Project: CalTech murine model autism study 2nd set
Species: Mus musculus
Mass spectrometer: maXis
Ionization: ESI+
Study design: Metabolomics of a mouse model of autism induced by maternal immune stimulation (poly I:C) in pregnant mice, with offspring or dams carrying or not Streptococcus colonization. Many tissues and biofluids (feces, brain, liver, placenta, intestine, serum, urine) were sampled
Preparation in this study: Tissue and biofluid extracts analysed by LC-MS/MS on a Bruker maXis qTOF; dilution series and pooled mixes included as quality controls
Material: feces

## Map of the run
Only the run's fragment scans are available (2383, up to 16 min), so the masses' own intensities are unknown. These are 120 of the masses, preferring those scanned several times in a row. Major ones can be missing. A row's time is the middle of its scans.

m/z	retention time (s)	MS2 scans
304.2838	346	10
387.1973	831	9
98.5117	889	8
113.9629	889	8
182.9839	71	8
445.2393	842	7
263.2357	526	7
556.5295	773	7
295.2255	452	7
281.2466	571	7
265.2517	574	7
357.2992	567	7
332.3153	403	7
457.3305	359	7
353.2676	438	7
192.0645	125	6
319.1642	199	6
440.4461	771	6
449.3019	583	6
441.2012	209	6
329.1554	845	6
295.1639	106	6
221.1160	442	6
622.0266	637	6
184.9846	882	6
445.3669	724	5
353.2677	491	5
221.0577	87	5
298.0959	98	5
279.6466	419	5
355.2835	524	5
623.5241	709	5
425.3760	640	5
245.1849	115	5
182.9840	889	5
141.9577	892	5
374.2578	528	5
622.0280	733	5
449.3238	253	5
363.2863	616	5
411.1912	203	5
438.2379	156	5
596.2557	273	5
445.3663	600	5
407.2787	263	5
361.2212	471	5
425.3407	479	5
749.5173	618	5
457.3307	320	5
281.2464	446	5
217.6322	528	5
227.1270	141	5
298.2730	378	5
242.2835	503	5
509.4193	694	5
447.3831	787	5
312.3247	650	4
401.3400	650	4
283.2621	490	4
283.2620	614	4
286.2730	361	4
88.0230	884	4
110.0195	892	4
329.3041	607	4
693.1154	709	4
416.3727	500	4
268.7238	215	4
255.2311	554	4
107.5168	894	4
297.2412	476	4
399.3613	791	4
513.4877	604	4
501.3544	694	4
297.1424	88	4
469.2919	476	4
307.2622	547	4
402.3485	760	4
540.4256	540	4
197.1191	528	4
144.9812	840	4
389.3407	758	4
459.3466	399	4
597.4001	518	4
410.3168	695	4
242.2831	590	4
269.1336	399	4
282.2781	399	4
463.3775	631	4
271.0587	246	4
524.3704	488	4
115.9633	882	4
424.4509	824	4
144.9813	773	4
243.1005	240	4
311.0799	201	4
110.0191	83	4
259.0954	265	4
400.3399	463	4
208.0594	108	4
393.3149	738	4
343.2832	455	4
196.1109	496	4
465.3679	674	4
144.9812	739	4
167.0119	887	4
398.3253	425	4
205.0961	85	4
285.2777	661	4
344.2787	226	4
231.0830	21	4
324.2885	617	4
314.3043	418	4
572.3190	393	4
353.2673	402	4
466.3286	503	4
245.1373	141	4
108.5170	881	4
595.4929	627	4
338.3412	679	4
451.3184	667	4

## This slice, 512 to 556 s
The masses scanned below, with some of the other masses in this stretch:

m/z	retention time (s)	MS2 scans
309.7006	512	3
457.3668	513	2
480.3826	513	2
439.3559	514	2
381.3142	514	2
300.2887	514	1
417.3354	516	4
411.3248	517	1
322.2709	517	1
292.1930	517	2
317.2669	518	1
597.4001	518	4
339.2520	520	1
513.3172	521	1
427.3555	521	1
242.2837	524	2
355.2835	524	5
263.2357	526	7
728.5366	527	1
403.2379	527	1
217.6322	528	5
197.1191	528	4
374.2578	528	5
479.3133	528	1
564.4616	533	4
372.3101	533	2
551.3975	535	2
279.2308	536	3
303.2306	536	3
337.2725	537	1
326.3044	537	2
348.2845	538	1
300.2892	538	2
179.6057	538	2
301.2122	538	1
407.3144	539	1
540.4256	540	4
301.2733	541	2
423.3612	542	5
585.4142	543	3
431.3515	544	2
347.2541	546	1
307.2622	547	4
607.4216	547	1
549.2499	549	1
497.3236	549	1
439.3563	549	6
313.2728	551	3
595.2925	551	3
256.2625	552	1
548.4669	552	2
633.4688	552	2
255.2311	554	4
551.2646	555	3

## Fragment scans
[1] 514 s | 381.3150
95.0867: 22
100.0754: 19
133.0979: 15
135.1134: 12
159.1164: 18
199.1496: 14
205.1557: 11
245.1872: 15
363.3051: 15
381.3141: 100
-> Best ion formula, uncertain: C27H41O+.

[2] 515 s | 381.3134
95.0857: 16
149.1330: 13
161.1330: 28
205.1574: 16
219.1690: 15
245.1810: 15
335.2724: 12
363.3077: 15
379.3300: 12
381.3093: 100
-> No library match. Formula: undetermined. Losses from the precursor: C2H6O to 335.2724. By mass alone: 95.0857 C7H11+.

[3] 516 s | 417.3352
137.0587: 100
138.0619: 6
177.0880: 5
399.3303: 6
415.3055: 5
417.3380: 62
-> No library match. Candidate ion formulas, none certain: C27H45O3+ 0.16.

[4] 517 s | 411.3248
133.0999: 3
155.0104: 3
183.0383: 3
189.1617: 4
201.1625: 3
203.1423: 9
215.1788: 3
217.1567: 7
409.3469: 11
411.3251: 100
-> Best ion formula, uncertain: C28H43O2+.
Assigned peaks:
- 133.0999 C10H13+
- 189.1617 C14H21+
- 201.1625 C15H21+
- 203.1423 C14H19O+
- 215.1788 C16H23+ (C12H20O2 lost)
- 217.1567 C15H21O+ (C13H22O lost)
- 411.3251 C28H43O2+ precursor

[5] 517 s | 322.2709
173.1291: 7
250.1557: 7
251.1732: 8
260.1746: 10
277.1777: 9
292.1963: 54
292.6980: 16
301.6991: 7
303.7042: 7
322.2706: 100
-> Composition C18H37NNaO2+; not identified further. Another ion of the same compound would help confirm this.

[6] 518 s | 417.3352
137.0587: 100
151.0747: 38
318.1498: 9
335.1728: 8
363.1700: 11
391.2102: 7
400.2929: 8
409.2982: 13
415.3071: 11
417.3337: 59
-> Composition C27H45O3+; not identified further.
Assigned peaks:
- 137.0587 C8H9O2+
- 151.0747 C9H11O2+
- 417.3337 C27H45O3+ precursor

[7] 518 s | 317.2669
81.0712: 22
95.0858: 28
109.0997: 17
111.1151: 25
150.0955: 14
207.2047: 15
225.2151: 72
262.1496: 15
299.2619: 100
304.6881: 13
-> Likely formula C18H36O4 ([M+H]+, ion C18H37O4+). Much of the strong signal is not assigned to this ion.

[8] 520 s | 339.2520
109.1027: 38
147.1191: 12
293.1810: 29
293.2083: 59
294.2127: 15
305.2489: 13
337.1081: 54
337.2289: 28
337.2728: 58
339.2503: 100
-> Best ion formula, uncertain: C20H35O4+. Much of the strong signal is not assigned to this ion.

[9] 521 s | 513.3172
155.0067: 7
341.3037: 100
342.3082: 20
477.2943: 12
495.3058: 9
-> A weak lead: LPG 18:0, C24H49O9P, [M+H]+. This scan alone may not settle the call.
Assigned peaks:
- 341.3037 C21H41O3+ (C3H9O6P lost)
- 477.2943 C24H46O7P+ (2 H2O lost)
- 495.3058 C24H48O8P+ (H2O lost)

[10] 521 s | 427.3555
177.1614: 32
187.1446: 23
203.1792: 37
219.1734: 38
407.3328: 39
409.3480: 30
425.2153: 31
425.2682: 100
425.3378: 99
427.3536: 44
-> Composition C29H47O2+; not identified further. This scan alone may not settle the call.

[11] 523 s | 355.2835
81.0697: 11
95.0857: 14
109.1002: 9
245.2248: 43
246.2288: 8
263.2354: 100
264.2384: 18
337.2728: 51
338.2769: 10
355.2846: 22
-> Lipid MG 18:2 (C21H38O4, [M+H]+), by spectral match. Compound class: monoacylglycerol.
Assigned peaks:
- 81.0697 C6H9+
- 95.0857 C7H11+
- 109.1002 C8H13+
- 245.2248 C18H29+
- 263.2354 C18H31O+ (C3H8O3 lost)
- 337.2728 C21H37O3+ (H2O lost)
- 355.2846 C21H39O4+ precursor

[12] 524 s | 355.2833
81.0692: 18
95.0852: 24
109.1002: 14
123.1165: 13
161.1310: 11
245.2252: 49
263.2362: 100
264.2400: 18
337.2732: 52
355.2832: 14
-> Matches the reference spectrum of MG 18:2: C21H38O4, ion [M+H]+. Double-bond position and branching are not determined. Compound class: monoacylglycerol.
Assigned peaks:
- 81.0692 C6H9+
- 95.0852 C7H11+
- 109.1002 C8H13+
- 123.1165 C9H15+
- 161.1310 C12H17+
- 245.2252 C18H29+
- 263.2362 C18H31O+ (C3H8O3 lost)
- 337.2732 C21H37O3+ (H2O lost)
- 355.2832 C21H39O4+ precursor

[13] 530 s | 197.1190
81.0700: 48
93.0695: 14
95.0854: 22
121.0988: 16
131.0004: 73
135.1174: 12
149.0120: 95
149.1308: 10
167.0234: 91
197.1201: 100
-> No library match. Formula: undetermined. By mass alone: 95.0854 C7H11+, 81.0700 C6H9+.

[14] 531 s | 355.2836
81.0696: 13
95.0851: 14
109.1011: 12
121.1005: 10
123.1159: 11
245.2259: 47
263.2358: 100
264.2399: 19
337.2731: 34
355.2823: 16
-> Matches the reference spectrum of MG 18:2: C21H38O4, ion [M+H]+. The chain is known only by its carbons and double bonds. Class: monoacylglycerol.
Assigned peaks:
- 81.0696 C6H9+
- 95.0851 C7H11+
- 109.1011 C8H13+
- 121.1005 C9H13+
- 123.1159 C9H15+
- 245.2259 C18H29+
- 263.2358 C18H31O+ (C3H8O3 lost)
- 337.2731 C21H37O3+ (H2O lost)
- 355.2823 C21H39O4+ precursor

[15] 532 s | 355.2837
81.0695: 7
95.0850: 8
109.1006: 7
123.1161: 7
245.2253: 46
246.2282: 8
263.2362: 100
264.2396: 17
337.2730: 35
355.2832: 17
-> Lipid MG 18:2 (C21H38O4, [M+H]+), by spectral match. Class: monoacylglycerol.
Assigned peaks:
- 81.0695 C6H9+
- 95.0850 C7H11+
- 109.1006 C8H13+
- 123.1161 C9H15+
- 245.2253 C18H29+
- 263.2362 C18H31O+ (C3H8O3 lost)
- 337.2730 C21H37O3+ (H2O lost)
- 355.2832 C21H39O4+ precursor

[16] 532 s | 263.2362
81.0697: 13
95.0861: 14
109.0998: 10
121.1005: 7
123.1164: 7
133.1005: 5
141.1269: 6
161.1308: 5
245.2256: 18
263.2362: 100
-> Composition C18H31O+; not identified further. Likely class: Fatty Acyls. Possibly formed in the source.
Assigned peaks:
- 81.0697 C6H9+ (C12H22O lost)
- 95.0861 C7H11+ (C11H20O lost)
- 109.0998 C8H13+ (C10H18O lost)
- 121.1005 C9H13+ (C9H18O lost)
- 123.1164 C9H15+ (C9H16O lost)
- 133.1005 C10H13+ (C8H18O lost)
- 141.1269 C9H17O+ (C9H14 lost)
- 161.1308 C12H17+ (C6H14O lost)
- 245.2256 C18H29+ (H2O lost)
- 263.2362 C18H31O+ precursor

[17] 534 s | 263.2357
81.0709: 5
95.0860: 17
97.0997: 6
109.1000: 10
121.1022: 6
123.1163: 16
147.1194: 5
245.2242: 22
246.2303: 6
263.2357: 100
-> Composition C18H31O+; not identified further. Likely class: Fatty Acyls. Possibly formed in the source.
Assigned peaks:
- 95.0860 C7H11+ (C11H20O lost)
- 97.0997 C7H13+ (C11H18O lost)
- 109.1000 C8H13+ (C10H18O lost)
- 123.1163 C9H15+ (C9H16O lost)
- 245.2242 C18H29+ (H2O lost)
- 263.2357 C18H31O+ precursor

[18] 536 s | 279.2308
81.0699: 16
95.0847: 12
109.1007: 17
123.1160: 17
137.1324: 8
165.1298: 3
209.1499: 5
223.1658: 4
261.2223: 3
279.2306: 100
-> Probably FA 18:3, C18H30O2, as [M+H]+.
Assigned peaks:
- 81.0699 C6H9+ (C12H22O2 lost)
- 95.0847 C7H11+ (C11H20O2 lost)
- 109.1007 C8H13+ (C10H18O2 lost)
- 123.1160 C9H15+ (C9H16O2 lost)
- 137.1324 C10H17+ (C8H14O2 lost)
- 279.2306 C18H31O2+ precursor

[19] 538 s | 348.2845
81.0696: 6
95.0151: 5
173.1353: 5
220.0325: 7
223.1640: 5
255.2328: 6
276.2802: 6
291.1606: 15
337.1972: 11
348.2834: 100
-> Composition C20H39NNaO2+; not identified further. Another ion of the same compound would help confirm this.

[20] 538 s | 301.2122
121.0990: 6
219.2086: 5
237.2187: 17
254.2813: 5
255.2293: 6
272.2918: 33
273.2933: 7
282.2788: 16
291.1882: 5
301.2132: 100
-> Elutes with scan 18, and together they fit one molecule, C18H30O2, as [M+H]+ there and [M+Na]+ here. So this ion is probably C18H30NaO2+.

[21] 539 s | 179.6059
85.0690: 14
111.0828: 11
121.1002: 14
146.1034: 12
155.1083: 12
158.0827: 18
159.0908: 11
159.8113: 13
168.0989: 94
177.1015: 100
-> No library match. Formula: undetermined.

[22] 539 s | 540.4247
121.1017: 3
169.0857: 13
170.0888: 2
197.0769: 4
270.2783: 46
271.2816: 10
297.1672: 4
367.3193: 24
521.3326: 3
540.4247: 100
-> Best ion formula, uncertain: C31H58NO6+.
Assigned peaks:
- 169.0857 C9H13O3+
- 270.2783 C17H36NO+
- 297.1672 C16H25O5+
- 367.3193 C23H43O3+ (C8H15NO3 lost)
- 540.4247 C31H58NO6+ precursor

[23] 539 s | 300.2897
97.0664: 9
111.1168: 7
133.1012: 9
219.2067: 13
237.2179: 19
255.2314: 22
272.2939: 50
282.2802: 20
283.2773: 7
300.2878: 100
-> Composition C18H38NO2+; not identified further.
Assigned peaks:
- 111.1168 C8H15+ (C10H23NO2 lost)
- 133.1012 C10H13+
- 255.2314 C16H31O2+ (C2H7N lost)
- 272.2939 C17H38NO+ (CO lost)
- 300.2878 C18H38NO2+ precursor

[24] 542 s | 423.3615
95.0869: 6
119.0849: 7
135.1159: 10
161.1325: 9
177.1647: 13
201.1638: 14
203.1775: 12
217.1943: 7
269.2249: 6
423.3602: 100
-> Composition C30H47O+; not identified further.
Assigned peaks:
- 119.0849 C9H11+
- 135.1159 C10H15+
- 161.1325 C12H17+
- 201.1638 C15H21+
- 203.1775 C15H23+
- 217.1943 C16H25+
- 269.2249 C20H29+ (C10H18O lost)

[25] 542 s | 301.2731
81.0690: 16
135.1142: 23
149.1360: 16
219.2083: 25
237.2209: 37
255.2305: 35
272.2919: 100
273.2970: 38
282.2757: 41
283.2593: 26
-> Best ion formula, uncertain: C18H37O3+.

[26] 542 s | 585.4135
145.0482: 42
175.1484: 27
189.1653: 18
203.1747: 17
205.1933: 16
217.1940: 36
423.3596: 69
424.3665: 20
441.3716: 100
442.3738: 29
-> Best ion formula, uncertain: C36H57O6+.
Assigned peaks:
- 145.0482 C6H9O4+
- 175.1484 C13H19+
- 205.1933 C15H25+
- 217.1940 C16H25+
- 423.3596 C30H47O+ (C6H10O5 lost)
- 424.3665 C30H48O+•
- 441.3716 C30H49O2+ (C6H8O4 lost)

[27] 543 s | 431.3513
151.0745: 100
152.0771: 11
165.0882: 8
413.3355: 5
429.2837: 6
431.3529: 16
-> Best ion formula, uncertain: C28H47O3+. This scan alone may not settle the call.
Assigned peaks:
- 151.0745 C9H11O2+
- 431.3529 C28H47O3+ precursor
Ranked candidates for C28H46O3 [M+H]+:
- 0.06 Cc1c(O)cc2c(c1C)OC(C)(CCCC(C)CCCC(C)CCCC(C)C)CC2=O
- 0.04 CC(=CCC1=C(O)C(C)=C(C)C(=O)C1=O)CCCC(C)CCCC(C)CCCC(C)C
- 0.03 Cc1c(O)cc2c(c1C)OC(C)(CCCC(C)CCCC(C)CCC1OC1(C)C)CC2 (in silico)
- 0.87 not listed

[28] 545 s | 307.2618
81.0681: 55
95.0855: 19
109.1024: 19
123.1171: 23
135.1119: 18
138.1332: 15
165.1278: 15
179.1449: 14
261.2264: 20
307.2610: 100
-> Composition C20H35O2+; not identified further. This scan alone may not settle the call.

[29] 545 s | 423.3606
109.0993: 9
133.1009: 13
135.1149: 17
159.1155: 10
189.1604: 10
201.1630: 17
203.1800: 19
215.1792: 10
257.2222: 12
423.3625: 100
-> Composition C30H47O+; not identified further. This scan alone may not settle the call.

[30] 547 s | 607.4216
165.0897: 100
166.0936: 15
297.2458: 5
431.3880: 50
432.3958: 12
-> Best ion formula, uncertain: C35H59O8+. This scan alone may not settle the call.
Assigned peaks:
- 165.0897 C10H13O2+
- 431.3880 C29H51O2+ (C6H8O6 lost)
- 432.3958 C29H52O2+•

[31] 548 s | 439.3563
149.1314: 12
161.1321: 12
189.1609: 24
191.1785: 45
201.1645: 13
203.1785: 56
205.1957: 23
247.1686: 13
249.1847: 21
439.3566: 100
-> Composition C30H47O2+; not identified further. Likely class: Prenol lipids.
Assigned peaks:
- 149.1314 C11H17+
- 161.1321 C12H17+
- 191.1785 C14H23+
- 203.1785 C15H23+
- 247.1686 C16H23O2+ (C14H24 lost)
- 249.1847 C16H25O2+ (C14H22 lost)
- 439.3566 C30H47O2+ precursor

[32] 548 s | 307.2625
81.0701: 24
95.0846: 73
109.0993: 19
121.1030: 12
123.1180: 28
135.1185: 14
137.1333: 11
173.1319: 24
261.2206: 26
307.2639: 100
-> Composition C20H35O2+; not identified further. This scan alone may not settle the call.

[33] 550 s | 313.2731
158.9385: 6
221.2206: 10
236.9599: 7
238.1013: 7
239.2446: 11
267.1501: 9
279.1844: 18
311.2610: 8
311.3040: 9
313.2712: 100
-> Best ion formula, uncertain: C19H37O3+.

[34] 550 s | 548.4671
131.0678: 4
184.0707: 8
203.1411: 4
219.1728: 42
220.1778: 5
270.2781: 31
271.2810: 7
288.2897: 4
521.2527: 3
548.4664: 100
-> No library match. Candidate ion formulas, none certain: C34H62NO4+ 0.30.

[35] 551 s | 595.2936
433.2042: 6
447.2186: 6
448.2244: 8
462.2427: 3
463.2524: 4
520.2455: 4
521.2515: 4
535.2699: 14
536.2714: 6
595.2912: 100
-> Best ion formula, uncertain: C35H39N4O5+.
Assigned peaks:
- 433.2042 C30H27NO2+•
- 447.2186 C29H27N4O+ (C6H12O4 lost)
- 448.2244 C31H30NO2+ (C4H9N3O3 lost)
- 462.2427 C32H32NO2+ (C3H7N3O3 lost)
- 520.2455 C34H34NO4+ (CH5N3O lost)
- 521.2515 C32H33N4O3+ (C3H6O2 lost)
- 535.2699 C33H35N4O3+ (C2H4O2 lost)
- 595.2912 C35H39N4O5+ precursor

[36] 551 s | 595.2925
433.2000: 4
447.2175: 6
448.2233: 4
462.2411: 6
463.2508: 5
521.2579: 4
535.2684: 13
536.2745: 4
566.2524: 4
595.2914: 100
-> Best ion formula, uncertain: C35H39N4O5+. This scan alone may not settle the call.
Assigned peaks:
- 447.2175 C29H27N4O+ (C6H12O4 lost)
- 462.2411 C32H32NO2+ (C3H7N3O3 lost)
- 463.2508 C32H33NO2+•
- 535.2684 C33H35N4O3+ (C2H4O2 lost)
- 566.2524 C33H34N4O5+•
- 595.2914 C35H39N4O5+ precursor

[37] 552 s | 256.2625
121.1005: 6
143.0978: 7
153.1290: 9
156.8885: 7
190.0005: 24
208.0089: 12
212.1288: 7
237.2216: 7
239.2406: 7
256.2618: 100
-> Best ion formula, uncertain: C16H34NO+.

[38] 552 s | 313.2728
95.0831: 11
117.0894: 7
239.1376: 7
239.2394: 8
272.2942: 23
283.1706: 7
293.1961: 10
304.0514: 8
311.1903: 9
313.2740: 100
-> Best ion formula, uncertain: C19H37O3+.

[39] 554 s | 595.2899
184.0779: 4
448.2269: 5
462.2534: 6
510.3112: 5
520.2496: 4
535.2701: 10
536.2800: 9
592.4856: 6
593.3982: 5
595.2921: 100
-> Best ion formula, uncertain: C35H39N4O5+. This scan alone may not settle the call.

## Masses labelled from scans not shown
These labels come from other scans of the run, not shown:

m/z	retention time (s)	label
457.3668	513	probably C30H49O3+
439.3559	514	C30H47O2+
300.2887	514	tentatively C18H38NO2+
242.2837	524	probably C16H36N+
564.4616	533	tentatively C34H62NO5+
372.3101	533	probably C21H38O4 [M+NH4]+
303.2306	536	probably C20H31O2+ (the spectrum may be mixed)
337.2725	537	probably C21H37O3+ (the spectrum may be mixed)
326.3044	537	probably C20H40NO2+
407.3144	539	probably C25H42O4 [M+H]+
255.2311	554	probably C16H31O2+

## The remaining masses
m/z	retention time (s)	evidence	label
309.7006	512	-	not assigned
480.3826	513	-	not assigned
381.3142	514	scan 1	tentatively C27H41O+
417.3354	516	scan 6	C27H45O3+
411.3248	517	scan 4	tentatively C28H43O2+
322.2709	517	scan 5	probably C18H37NNaO2+
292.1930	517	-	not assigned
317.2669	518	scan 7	probably C18H36O4 [M+H]+ (the spectrum may be mixed)
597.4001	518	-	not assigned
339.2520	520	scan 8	tentatively C20H35O4+ (the spectrum may be mixed)
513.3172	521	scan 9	tentatively LPG 18:0, C24H49O9P [M+H]+
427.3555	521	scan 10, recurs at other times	probably C29H47O2+ (perhaps background, or a peak's tail)
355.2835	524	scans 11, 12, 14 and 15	putatively MG 18:2, C21H38O4 [M+H]+
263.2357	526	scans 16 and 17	C18H31O+
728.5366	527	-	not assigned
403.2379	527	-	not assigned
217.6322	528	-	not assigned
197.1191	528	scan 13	not assigned
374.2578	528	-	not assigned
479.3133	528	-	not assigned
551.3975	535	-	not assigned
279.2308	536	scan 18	likely FA 18:3, C18H30O2 [M+H]+
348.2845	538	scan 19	probably C20H39NNaO2+
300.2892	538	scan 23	C18H38NO2+
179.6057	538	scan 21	not assigned
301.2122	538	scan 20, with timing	probably [M+Na]+ of the molecule that gives 279.2308 (likely FA 18:3)
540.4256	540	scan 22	tentatively C31H58NO6+
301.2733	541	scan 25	tentatively C18H37O3+
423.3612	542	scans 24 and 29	C30H47O+
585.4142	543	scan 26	tentatively C36H57O6+
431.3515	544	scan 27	tentatively C28H47O3+
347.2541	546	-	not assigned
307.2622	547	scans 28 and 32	probably C20H35O2+
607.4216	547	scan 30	tentatively C35H59O8+
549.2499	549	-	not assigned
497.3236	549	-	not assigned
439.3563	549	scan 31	C30H47O2+
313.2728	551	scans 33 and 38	tentatively C19H37O3+
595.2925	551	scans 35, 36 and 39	tentatively C35H39N4O5+
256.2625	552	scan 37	tentatively C16H34NO+
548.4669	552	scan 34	not assigned
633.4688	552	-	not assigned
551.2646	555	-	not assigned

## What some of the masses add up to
- At 536 s, 2 masses probably come from one molecule, likely FA 18:3 (C18H30O2): 279.2308 [M+H]+ and 301.2122 [M+Na]+.